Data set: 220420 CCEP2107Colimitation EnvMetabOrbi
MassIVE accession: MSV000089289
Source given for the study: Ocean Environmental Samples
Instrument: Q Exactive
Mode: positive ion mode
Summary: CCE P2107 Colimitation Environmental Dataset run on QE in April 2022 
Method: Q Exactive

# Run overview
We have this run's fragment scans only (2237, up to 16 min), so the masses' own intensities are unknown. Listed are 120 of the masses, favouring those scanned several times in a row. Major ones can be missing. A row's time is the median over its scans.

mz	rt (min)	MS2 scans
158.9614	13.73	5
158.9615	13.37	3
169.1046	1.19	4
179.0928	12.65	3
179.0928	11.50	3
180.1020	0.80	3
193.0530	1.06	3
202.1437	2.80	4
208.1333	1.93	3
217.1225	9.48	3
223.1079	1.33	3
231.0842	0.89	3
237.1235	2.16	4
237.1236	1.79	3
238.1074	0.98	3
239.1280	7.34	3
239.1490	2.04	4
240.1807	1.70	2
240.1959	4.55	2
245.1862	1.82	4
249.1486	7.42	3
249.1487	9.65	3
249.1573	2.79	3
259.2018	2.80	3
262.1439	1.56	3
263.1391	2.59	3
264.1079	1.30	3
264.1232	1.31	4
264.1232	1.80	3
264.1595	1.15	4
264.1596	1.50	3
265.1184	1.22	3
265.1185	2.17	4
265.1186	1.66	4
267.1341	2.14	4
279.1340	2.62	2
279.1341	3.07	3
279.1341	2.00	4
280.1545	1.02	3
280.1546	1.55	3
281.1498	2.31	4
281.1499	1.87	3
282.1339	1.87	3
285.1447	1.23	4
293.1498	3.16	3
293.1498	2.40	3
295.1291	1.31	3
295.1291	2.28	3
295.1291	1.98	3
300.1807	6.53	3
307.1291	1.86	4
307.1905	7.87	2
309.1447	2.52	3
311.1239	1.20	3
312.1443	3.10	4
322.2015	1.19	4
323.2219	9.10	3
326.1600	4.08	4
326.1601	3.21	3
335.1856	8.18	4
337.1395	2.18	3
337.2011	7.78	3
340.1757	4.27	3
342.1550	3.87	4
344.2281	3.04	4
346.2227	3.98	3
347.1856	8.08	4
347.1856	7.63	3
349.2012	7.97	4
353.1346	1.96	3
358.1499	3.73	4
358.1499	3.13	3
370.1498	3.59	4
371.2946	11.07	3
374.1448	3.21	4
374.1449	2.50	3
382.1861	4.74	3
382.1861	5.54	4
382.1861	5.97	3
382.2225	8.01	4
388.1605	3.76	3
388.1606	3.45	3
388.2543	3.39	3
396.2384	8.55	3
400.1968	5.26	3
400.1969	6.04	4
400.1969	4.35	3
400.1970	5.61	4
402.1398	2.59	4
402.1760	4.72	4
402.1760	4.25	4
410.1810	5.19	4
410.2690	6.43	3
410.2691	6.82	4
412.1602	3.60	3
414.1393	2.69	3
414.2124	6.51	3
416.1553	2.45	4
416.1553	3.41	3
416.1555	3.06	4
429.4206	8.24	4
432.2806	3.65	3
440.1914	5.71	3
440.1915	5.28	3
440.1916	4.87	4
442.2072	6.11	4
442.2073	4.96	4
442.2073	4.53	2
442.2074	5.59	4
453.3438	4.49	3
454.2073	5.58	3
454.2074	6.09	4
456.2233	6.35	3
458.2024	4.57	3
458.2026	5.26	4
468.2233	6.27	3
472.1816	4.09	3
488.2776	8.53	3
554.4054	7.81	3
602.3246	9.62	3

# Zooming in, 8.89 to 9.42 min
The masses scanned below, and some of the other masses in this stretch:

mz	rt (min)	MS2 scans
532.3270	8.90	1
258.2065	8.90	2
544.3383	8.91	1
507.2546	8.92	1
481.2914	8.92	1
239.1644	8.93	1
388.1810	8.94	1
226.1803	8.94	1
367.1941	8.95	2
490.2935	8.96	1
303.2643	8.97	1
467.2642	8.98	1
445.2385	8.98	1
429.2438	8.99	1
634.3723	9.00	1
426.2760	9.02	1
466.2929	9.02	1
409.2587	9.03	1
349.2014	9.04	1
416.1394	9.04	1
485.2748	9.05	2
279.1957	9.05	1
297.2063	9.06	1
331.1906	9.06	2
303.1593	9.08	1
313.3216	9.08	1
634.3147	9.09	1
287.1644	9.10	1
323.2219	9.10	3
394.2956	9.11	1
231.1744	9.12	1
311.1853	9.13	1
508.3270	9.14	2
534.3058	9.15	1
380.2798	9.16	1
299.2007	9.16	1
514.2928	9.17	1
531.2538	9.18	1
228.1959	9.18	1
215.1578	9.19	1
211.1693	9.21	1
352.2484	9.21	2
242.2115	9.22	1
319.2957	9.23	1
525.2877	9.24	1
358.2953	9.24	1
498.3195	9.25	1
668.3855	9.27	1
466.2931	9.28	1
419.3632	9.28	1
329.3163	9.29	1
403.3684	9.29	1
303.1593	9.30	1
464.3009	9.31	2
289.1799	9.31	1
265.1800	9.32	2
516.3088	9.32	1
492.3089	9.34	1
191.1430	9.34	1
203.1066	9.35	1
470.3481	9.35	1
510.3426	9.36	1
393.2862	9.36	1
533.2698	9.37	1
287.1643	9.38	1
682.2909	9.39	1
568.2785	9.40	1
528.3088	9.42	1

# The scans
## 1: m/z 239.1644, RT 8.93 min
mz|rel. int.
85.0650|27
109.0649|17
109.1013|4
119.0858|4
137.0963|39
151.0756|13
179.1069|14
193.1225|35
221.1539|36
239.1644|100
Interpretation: C14H23O3+; most likely C14H22O3 as [M+H]+. No structure assigned.
Assigned peaks: 85.0650 C5H9O+; 109.0649 C7H9O+; 109.1013 C8H13+; 119.0858 C9H11+; 137.0963 C9H13O+; 151.0756 C9H11O2+ (loss of C5H12O); 179.1069 C11H15O2+ (loss of C3H8O); 193.1225 C12H17O2+ (loss of C2H6O); 221.1539 C14H21O2+ (loss of H2O); 239.1644 C14H23O3+ (precursor)

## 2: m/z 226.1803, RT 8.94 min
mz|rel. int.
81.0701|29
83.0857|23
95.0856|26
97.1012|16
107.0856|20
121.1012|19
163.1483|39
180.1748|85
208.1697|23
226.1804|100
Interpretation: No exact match. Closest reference: Brassylic acid, O=C(O)CCCCCCCCCCCC(=O)O ([M+H-H2O]+ 227.1642), shifted by -0.9840 (+HN -O). (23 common, 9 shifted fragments) Ion formula C13H24NO2+. Probably O replaced by NH (such as acid to amide); the site is not known. Treat the relationship as a lead only.
Assigned peaks: 81.0701 C6H9+; 83.0857 C6H11+; 95.0856 C7H11+; 97.1012 C7H13+; 107.0856 C8H11+; 121.1012 C9H13+; 163.1483 C12H19+ (loss of CH5NO2); 180.1748 C12H22N+ (loss of CH2O2); 208.1697 C13H22NO+ (loss of H2O); 226.1804 C13H24NO2+ (precursor)

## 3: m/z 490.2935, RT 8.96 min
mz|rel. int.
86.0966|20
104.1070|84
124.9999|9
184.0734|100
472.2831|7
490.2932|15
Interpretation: lysophosphatidylcholine; LPC 16:3; C24H44NO7P; [M+H]+.
Assigned peaks: 86.0966 C5H12N+; 104.1070 C5H14NO+; 124.9999 C2H6O4P+; 184.0734 C5H15NO4P+; 472.2831 C24H43NO6P+ (loss of H2O); 490.2932 C24H45NO7P+ (precursor)

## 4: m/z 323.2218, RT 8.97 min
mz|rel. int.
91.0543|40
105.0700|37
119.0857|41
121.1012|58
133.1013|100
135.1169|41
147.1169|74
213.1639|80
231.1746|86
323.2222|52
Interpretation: The ion is C19H31O4+.
Assigned peaks: 91.0543 C7H7+; 105.0700 C8H9+; 119.0857 C9H11+; 121.1012 C9H13+; 135.1169 C10H15+; 147.1169 C11H15+; 213.1639 C16H21+; 231.1746 C16H23O+ (loss of C3H8O3); 323.2222 C19H31O4+ (precursor)

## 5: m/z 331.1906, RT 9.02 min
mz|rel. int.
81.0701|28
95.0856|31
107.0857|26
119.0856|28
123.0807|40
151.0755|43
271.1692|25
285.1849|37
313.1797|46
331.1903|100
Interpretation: The ion is C20H27O4+.
Assigned peaks: 81.0701 C6H9+; 95.0856 C7H11+; 107.0857 C8H11+; 119.0856 C9H11+; 123.0807 C8H11O+; 151.0755 C9H11O2+; 271.1692 C18H23O2+ (loss of C2H4O2); 285.1849 C19H25O2+ (loss of CH2O2); 313.1797 C20H25O3+ (loss of H2O); 331.1903 C20H27O4+ (precursor)

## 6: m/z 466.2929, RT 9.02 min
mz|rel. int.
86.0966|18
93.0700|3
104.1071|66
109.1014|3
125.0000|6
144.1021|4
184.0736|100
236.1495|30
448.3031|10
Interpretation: [M+H]+ of LPC 14:1, C22H44NO7P (rule-based lipid annotation).
Assigned peaks: 86.0966 C5H12N+; 104.1071 C5H14NO+; 125.0000 C2H6O4P+; 144.1021 C7H14NO2+; 184.0736 C5H15NO4P+

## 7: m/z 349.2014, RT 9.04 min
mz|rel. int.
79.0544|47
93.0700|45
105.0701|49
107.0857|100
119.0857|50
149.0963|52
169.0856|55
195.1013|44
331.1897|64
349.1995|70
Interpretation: C20H29O5+; most likely C20H28O5 as [M+H]+. No structure assigned.
Assigned peaks: 79.0544 C6H7+; 93.0700 C7H9+; 105.0701 C8H9+; 107.0857 C8H11+; 119.0857 C9H11+; 149.0963 C10H13O+; 169.0856 C9H13O3+; 195.1013 C11H15O3+; 331.1897 C20H27O4+ (loss of H2O); 349.1995 C20H29O5+ (precursor)

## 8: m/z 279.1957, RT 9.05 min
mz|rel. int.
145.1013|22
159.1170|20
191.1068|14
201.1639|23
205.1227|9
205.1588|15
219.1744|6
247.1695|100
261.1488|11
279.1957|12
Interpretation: The ion is C17H27O3+.
Assigned peaks: 159.1170 C12H15+; 191.1068 C12H15O2+ (loss of C5H12O); 201.1639 C15H21+ (loss of C2H6O3); 205.1227 C13H17O2+ (loss of C4H10O); 205.1588 C14H21O+ (loss of C3H6O2); 219.1744 C15H23O+ (loss of C2H4O2); 247.1695 C16H23O2+ (loss of CH4O); 279.1957 C17H27O3+ (precursor)

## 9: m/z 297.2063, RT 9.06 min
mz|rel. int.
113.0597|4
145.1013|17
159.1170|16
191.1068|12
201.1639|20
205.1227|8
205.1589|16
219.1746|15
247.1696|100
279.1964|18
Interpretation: The ion is C17H29O4+.
Assigned peaks: 159.1170 C12H15+; 201.1639 C15H21+; 205.1589 C14H21O+ (loss of C3H8O3); 219.1746 C15H23O+ (loss of C2H6O3); 247.1696 C16H23O2+; 279.1964 C17H27O3+ (loss of H2O)

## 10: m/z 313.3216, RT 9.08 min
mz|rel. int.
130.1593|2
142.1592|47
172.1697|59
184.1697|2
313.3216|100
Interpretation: C19H41N2O+; most likely C19H40N2O as [M+H]+. No structure assigned. Likely class: Carboxylic acids and derivatives.
Assigned peaks: 142.1592 C9H20N+; 172.1697 C10H22NO+; 313.3216 C19H41N2O+ (precursor)
Possible structures for C19H40N2O [M+H]+ (probability): CCCCCCCCNCCC(=O)NCCCCCCCC (in silico) (0.10); other (0.90)

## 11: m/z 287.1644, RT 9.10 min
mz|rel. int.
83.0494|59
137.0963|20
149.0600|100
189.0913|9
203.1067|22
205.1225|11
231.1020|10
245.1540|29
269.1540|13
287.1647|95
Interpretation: The ion is C18H23O3+.
Assigned peaks: 83.0494 C5H7O+; 137.0963 C9H13O+; 149.0600 C9H9O2+; 189.0913 C12H13O2+ (loss of C6H10O); 203.1067 C13H15O2+ (loss of C5H8O); 205.1225 C13H17O2+ (loss of C5H6O); 231.1020 C14H15O3+ (loss of C4H8); 245.1540 C16H21O2+ (loss of C2H2O); 269.1540 C18H21O2+ (loss of H2O); 287.1647 C18H23O3+ (precursor)

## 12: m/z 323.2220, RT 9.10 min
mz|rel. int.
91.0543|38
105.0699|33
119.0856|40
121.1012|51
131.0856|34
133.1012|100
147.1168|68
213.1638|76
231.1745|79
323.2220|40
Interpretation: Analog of Dihydrotestosterone (CC12CCC3C(CCC4CC(=O)CCC43C)C1CCC2O); mass difference +31.9898, +O2. 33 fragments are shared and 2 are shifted. Formula C19H30O4, [M+H]+. The link is tentative.
Assigned peaks: 91.0543 C7H7+; 105.0699 C8H9+; 119.0856 C9H11+; 121.1012 C9H13+; 131.0856 C10H11+; 147.1168 C11H15+; 213.1638 C16H21+; 323.2220 C19H31O4+ (precursor)

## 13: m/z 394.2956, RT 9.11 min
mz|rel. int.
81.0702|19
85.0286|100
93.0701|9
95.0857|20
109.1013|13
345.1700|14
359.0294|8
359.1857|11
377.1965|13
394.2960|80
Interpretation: The ion is C23H40NO4+.
Assigned peaks: 81.0702 C6H9+; 85.0286 C4H5O2+; 93.0701 C7H9+; 95.0857 C7H11+; 109.1013 C8H13+; 394.2960 C23H40NO4+ (precursor)

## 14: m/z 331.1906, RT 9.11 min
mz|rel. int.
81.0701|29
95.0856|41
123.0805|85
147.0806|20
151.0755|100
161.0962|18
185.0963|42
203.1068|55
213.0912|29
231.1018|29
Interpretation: The ion is C20H27O4+.
Assigned peaks: 81.0701 C6H9+; 95.0856 C7H11+; 123.0805 C8H11O+; 147.0806 C10H11O+; 151.0755 C9H11O2+; 161.0962 C11H13O+; 185.0963 C13H13O+; 203.1068 C13H15O2+; 213.0912 C14H13O2+; 231.1018 C14H15O3+

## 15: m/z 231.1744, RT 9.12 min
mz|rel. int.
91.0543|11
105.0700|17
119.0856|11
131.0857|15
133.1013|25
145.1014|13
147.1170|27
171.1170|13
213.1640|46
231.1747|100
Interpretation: The ion is C16H23O+.
Assigned peaks: 91.0543 C7H7+; 105.0700 C8H9+; 119.0856 C9H11+; 131.0857 C10H11+; 147.1170 C11H15+ (loss of C5H8O); 171.1170 C13H15+ (loss of C3H8O); 213.1640 C16H21+ (loss of H2O); 231.1747 C16H23O+ (precursor)

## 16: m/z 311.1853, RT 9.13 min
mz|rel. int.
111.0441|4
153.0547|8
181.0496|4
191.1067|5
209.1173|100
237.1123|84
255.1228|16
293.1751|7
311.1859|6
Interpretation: C17H27O5+; most likely C17H26O5 as [M+H]+. No structure assigned.
Assigned peaks: 111.0441 C6H7O2+; 153.0547 C8H9O3+; 181.0496 C9H9O4+; 191.1067 C12H15O2+; 209.1173 C12H17O3+; 237.1123 C13H17O4+ (loss of C4H10O); 255.1228 C13H19O5+ (loss of C4H8); 293.1751 C17H25O4+ (loss of H2O); 311.1859 C17H27O5+ (precursor)

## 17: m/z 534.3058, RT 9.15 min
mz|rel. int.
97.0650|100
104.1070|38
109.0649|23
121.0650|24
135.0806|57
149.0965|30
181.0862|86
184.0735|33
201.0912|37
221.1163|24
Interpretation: Candidate ion formulas, none certain: C29H44NO8+, score 0.72. Under C29H44NO8+: fragments: 201.0912 C13H13O2+, 181.0862 C10H13O3+, 149.0965 C10H13O+, 135.0806 C9H11O+, 121.0650 C8H9O+, 109.0649 C7H9O+, 97.0650 C6H9O+.

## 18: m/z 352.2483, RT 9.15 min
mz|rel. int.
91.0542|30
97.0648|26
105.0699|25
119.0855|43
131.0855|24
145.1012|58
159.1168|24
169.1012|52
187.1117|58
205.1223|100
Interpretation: C20H34NO4+; most likely C20H30O4 as [M+NH4]+. No structure assigned.
Assigned peaks: 91.0542 C7H7+; 97.0648 C6H9O+; 105.0699 C8H9+; 119.0855 C9H11+; 131.0855 C10H11+; 159.1168 C12H15+; 169.1012 C13H13+; 187.1117 C13H15O+; 205.1223 C13H17O2+

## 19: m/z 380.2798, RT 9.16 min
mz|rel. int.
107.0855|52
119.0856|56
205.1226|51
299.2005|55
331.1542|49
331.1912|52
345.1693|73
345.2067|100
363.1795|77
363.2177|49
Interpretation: C22H38NO4+; most likely C22H34O4 as [M+NH4]+. No structure assigned.
Assigned peaks: 107.0855 C8H11+; 119.0856 C9H11+; 205.1226 C13H17O2+; 299.2005 C20H27O2+

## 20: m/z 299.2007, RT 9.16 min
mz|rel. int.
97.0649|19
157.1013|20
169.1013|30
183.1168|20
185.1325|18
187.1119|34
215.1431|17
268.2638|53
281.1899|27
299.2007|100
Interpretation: Comes out with scan 18, and the two masses fit one molecule, C20H30O4, as [M+NH4]+ there and [M+H-2H2O]+ here. That would make the ion C20H27O2+.
Assigned peaks: 97.0649 C6H9O+; 157.1013 C12H13+; 169.1013 C13H13+; 183.1168 C14H15+; 185.1325 C14H17+; 187.1119 C13H15O+; 215.1431 C15H19O+ (loss of C5H8O); 281.1899 C20H25O+ (loss of H2O); 299.2007 C20H27O2+ (precursor)

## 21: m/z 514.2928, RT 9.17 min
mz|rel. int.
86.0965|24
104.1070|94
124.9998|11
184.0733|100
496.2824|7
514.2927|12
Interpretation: lysophosphatidylcholine; LPC 18:5; C26H44NO7P; [M+H]+. The chain is known only by its carbons and double bonds.
Assigned peaks: 86.0965 C5H12N+; 104.1070 C5H14NO+; 124.9998 C2H6O4P+; 184.0733 C5H15NO4P+; 496.2824 C26H43NO6P+ (loss of H2O); 514.2927 C26H45NO7P+ (precursor)

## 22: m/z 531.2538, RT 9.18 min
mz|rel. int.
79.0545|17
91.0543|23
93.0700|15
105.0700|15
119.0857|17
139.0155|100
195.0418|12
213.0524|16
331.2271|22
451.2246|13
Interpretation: Small ions: 119.0857 C9H11+, 105.0700 C8H9+, 93.0700 C7H9+, 91.0543 C7H7+, 79.0545 C6H7+.

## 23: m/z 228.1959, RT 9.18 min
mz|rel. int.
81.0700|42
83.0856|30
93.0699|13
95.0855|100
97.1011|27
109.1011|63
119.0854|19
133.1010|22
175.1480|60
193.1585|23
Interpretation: The ion is C13H26NO2+. Likely class: Fatty Acyls.
Assigned peaks: 81.0700 C6H9+; 83.0856 C6H11+; 93.0699 C7H9+; 95.0855 C7H11+; 97.1011 C7H13+; 109.1011 C8H13+; 119.0854 C9H11+; 175.1480 C13H19+ (loss of 2 H2O + NH3); 193.1585 C13H21O+ (loss of H2O + NH3)

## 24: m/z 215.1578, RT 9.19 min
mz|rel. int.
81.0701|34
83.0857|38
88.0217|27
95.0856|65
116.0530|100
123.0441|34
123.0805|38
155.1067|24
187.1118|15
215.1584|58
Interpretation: C11H23N2S+; most likely C11H22N2S as [M+H]+. No structure assigned.
Assigned peaks: 81.0701 C6H9+; 83.0857 C6H11+; 88.0217 C3H6NS+; 95.0856 C7H11+; 116.0530 C5H10NS+ (loss of C6H13N); 215.1584 C11H23N2S+ (precursor)
Possible structures for C11H22N2S [M+H]+ (probability): 3-cyclohexyl-1,1-diethylthiourea, CCN(CC)C(=S)NC1CCCCC1 (0.10); other (0.90)

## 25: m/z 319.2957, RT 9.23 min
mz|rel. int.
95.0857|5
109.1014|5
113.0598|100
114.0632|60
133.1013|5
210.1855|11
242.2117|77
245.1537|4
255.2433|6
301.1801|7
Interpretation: Small ions: 113.0598 C6H9O2+, 109.1014 C8H13+, 95.0857 C7H11+.

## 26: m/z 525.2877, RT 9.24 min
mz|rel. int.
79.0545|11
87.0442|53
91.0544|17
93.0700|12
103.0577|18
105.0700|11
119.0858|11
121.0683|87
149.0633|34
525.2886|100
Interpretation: Candidate ion formulas, none certain: C28H45O7S+, score 0.66. The first would be C28H44O7S as [M+H]+. Under C28H45O7S+: assigned product ions: 149.0633 C6H13O2S+, 121.0683 C5H13OS+, 119.0858 C9H11+, 105.0700 C8H9+, 103.0577 C5H11S+, 93.0700 C7H9+, 91.0544 C7H7+, 87.0442 C4H7O2+, 79.0545 C6H7+.

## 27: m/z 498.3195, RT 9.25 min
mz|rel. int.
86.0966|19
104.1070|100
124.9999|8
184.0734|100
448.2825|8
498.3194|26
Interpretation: A weak lead: LPC 15:0;O, C23H48NO8P, [M+H]+.
Assigned peaks: 86.0966 C5H12N+; 104.1070 C5H14NO+; 124.9999 C2H6O4P+; 184.0734 C5H15NO4P+; 448.2825 C22H43NO6P+; 498.3194 C23H49NO8P+ (precursor)

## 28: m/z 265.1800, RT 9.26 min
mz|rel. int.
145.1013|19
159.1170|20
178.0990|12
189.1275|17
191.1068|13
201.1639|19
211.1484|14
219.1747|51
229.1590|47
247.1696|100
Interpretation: C16H25O3+; most likely C16H24O3 as [M+H]+. No structure assigned.
Assigned peaks: 159.1170 C12H15+; 178.0990 C11H14O2+•; 189.1275 C13H17O+ (loss of C3H8O2); 191.1068 C12H15O2+ (loss of C4H10O); 201.1639 C15H21+ (loss of CH2O2 + H2O); 211.1484 C16H19+ (loss of 3 H2O); 219.1747 C15H23O+ (loss of CH2O2); 229.1590 C16H21O+ (loss of 2 H2O); 247.1696 C16H23O2+ (loss of H2O)

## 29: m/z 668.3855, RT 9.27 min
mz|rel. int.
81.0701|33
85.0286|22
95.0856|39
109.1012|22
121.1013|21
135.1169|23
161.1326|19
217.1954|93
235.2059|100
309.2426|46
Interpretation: Best ion formula, uncertain: C31H58NO14+.
Assigned peaks: 81.0701 C6H9+; 85.0286 C4H5O2+; 95.0856 C7H11+; 109.1012 C8H13+; 121.1013 C9H13+; 135.1169 C10H15+; 161.1326 C12H17+; 217.1954 C16H25+; 235.2059 C16H27O+; 309.2426 C19H33O3+

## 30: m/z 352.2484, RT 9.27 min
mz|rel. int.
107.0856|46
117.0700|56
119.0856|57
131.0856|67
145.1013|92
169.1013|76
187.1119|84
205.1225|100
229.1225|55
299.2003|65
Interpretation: C20H34NO4+; most likely C20H30O4 as [M+NH4]+. No structure assigned.
Assigned peaks: 107.0856 C8H11+; 117.0700 C9H9+; 119.0856 C9H11+; 131.0856 C10H11+; 169.1013 C13H13+; 187.1119 C13H15O+; 205.1225 C13H17O2+; 299.2003 C20H27O2+ (loss of 2 H2O + NH3)

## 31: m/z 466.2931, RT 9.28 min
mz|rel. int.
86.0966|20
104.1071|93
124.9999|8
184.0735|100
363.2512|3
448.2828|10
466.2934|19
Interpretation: Lipid: LPC 14:1 (C22H44NO7P, [M+H]+).
Assigned peaks: 86.0966 C5H12N+; 104.1071 C5H14NO+; 124.9999 C2H6O4P+; 184.0735 C5H15NO4P+; 448.2828 C22H43NO6P+ (loss of H2O); 466.2934 C22H45NO7P+ (precursor)

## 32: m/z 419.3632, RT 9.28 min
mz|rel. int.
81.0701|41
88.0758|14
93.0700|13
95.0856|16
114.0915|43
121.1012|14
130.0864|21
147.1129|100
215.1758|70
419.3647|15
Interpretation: C26H47N2O2+; most likely C26H46N2O2 as [M+H]+. No structure assigned.
Assigned peaks: 81.0701 C6H9+; 88.0758 C4H10NO+; 93.0700 C7H9+; 95.0856 C7H11+; 114.0915 C6H12NO+; 121.1012 C9H13+; 130.0864 C6H12NO2+; 147.1129 C6H15N2O2+; 215.1758 C11H23N2O2+; 419.3647 C26H47N2O2+ (precursor)

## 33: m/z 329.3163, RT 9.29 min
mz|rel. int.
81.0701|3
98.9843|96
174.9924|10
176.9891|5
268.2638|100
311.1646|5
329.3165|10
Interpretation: Tentatively N,N-dimethyl-3-(tetradecanoylamino)propan-1-amine oxide, CCCCCCCCCCCCCC(=O)NCCC[N+](C)(C)[O-] or a related isomer (C19H40N2O2, [M+H]+).

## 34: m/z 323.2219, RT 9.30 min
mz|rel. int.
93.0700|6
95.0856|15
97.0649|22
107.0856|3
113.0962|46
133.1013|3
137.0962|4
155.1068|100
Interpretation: Best ion formula, uncertain: C19H31O4+.
Assigned peaks: 93.0700 C7H9+; 95.0856 C7H11+; 97.0649 C6H9O+; 113.0962 C7H13O+; 137.0962 C9H13O+; 155.1068 C9H15O2+

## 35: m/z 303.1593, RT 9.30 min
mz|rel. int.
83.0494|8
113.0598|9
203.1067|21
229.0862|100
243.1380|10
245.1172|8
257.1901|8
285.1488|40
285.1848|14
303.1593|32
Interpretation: The ion is C18H23O4+.
Assigned peaks: 83.0494 C5H7O+; 113.0598 C6H9O2+; 203.1067 C13H15O2+; 229.0862 C14H13O3+ (loss of C4H10O); 243.1380 C16H19O2+ (loss of C2H4O2); 245.1172 C15H17O3+ (loss of C3H6O); 285.1488 C18H21O3+ (loss of H2O); 303.1593 C18H23O4+ (precursor)

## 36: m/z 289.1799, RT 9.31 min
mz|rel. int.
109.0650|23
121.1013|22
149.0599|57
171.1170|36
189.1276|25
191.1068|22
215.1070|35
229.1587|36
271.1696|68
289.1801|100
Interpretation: C18H25O3+; most likely C18H24O3 as [M+H]+. No structure assigned.
Assigned peaks: 109.0650 C7H9O+; 121.1013 C9H13+; 149.0599 C9H9O2+; 171.1170 C13H15+; 189.1276 C13H17O+; 191.1068 C12H15O2+ (loss of C6H10O); 215.1070 C14H15O2+ (loss of C4H10O); 229.1587 C16H21O+ (loss of C2H4O2); 271.1696 C18H23O2+ (loss of H2O); 289.1801 C18H25O3+ (precursor)

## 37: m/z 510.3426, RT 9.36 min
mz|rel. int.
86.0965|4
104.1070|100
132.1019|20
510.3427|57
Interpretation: Likely LDGCC 18:4, CCC=CCC=CCC=CCC=CCCCCC(=O)OCC(O)COC(OCC[N+](C)(C)C)C(=O)[O-] or a close isomer (C28H47NO7, [M+H]+). Likely class: Fatty Acyls.
Assigned peaks: 104.1070 C5H14NO+; 132.1019 C6H14NO2+; 510.3427 C28H48NO7+ (precursor)

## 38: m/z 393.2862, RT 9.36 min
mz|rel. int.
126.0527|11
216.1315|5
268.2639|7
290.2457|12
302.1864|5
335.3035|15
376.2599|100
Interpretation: Best ion formula, uncertain: C21H37N4O3+.
Assigned peaks: 268.2639 C17H34NO+; 376.2599 C21H34N3O3+ (loss of NH3)
Possible structures for C21H33N3O3 [M+NH4]+ (probability): CC(C)(C)C(=O)Nc1cc(NC(=O)C(C)(C)C)cc(NC(=O)C(C)(C)C)c1 (0.43); other (0.57)

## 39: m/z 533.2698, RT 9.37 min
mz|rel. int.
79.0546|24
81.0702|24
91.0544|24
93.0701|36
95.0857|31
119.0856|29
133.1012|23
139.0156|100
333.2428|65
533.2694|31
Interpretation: Small ions: 119.0856 C9H11+, 95.0857 C7H11+, 93.0701 C7H9+, 91.0544 C7H7+, 81.0702 C6H9+, 79.0546 C6H7+.

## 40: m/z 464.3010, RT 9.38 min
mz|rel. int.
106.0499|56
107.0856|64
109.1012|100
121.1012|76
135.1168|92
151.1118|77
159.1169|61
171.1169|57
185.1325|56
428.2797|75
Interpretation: The ion is C26H42NO6+.
Assigned peaks: 106.0499 C3H8NO3+; 107.0856 C8H11+; 109.1012 C8H13+; 121.1012 C9H13+; 135.1168 C10H15+; 151.1118 C10H15O+; 159.1169 C12H15+; 171.1169 C13H15+; 185.1325 C14H17+; 428.2797 C26H38NO4+ (loss of 2 H2O)

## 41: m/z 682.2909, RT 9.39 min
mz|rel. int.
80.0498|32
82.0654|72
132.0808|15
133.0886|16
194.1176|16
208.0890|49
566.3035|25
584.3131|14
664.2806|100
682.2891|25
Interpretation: Mass differences fit H2O to 664.2806, H3PO4 to 584.3131. Small ions: 132.0808 C9H10N+, 82.0654 C5H8N+, 80.0498 C5H6N+.

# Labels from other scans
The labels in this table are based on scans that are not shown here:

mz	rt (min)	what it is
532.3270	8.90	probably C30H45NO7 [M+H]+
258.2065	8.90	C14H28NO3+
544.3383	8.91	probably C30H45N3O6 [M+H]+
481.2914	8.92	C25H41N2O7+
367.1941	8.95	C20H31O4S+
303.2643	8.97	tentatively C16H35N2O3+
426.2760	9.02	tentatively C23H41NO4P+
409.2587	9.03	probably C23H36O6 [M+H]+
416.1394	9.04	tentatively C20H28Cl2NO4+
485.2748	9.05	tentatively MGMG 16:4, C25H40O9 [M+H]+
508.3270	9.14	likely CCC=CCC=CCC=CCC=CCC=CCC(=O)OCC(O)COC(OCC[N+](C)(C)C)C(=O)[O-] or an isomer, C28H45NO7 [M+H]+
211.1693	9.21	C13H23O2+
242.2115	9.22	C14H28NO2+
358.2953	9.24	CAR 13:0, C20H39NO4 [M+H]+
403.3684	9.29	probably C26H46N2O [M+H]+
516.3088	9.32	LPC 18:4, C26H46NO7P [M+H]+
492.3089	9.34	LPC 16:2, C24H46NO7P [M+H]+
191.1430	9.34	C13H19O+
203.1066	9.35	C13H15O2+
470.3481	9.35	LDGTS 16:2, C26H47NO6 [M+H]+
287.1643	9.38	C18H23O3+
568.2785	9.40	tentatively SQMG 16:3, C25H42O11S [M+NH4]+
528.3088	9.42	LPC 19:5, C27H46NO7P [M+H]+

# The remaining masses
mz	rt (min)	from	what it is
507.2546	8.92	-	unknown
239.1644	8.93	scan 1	probably C14H22O3 [M+H]+
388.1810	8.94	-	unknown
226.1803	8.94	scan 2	C13H24NO2+
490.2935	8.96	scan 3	LPC 16:3, C24H44NO7P [M+H]+
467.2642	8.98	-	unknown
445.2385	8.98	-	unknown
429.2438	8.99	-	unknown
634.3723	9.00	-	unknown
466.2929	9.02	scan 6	LPC 14:1, C22H44NO7P [M+H]+
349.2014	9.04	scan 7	probably C20H28O5 [M+H]+
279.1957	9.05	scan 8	C17H27O3+
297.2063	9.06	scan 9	C17H29O4+
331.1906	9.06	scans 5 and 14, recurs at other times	C20H27O4+ (perhaps background, or a peak's tail)
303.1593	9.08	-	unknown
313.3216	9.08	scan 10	probably C19H40N2O [M+H]+
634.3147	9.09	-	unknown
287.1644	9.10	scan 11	C18H23O3+
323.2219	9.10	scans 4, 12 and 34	probably C19H30O4 [M+H]+
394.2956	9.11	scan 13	C23H40NO4+
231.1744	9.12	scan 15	C16H23O+
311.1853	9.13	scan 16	probably C17H26O5 [M+H]+
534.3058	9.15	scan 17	unknown
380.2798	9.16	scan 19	probably C22H34O4 [M+NH4]+
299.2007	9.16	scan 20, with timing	probably [M+H-2H2O]+ of the molecule that gives 352.2484 (C20H30O4)
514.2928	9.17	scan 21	LPC 18:5, C26H44NO7P [M+H]+
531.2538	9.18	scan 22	unknown
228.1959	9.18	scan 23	C13H26NO2+
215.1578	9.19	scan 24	probably C11H22N2S [M+H]+
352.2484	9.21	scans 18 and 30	probably C20H30O4 [M+NH4]+
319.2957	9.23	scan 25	unknown
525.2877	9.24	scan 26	unknown
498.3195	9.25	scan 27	tentatively LPC 15:0;O, C23H48NO8P [M+H]+
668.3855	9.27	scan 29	tentatively C31H58NO14+
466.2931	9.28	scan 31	LPC 14:1, C22H44NO7P [M+H]+
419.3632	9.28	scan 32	probably C26H46N2O2 [M+H]+
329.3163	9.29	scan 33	tentatively N,N-dimethyl-3-(tetradecanoylamino)propan-1-amine oxide or an isomer, C19H40N2O2 [M+H]+, usually a lab contaminant
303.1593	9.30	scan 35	C18H23O4+
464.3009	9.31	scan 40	C26H42NO6+
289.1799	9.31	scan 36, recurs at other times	probably C18H24O3 [M+H]+ (perhaps background, or a peak's tail)
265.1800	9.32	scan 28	probably C16H24O3 [M+H]+
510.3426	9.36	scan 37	likely LDGCC 18:4 or an isomer, C28H47NO7 [M+H]+
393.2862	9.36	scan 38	tentatively C21H37N4O3+
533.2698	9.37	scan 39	unknown
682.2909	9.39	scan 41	unknown

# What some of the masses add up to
- At 9.21 min, 2 masses probably come from one molecule, C20H30O4: 352.2484 [M+NH4]+ and 299.2007 [M+H-2H2O]+.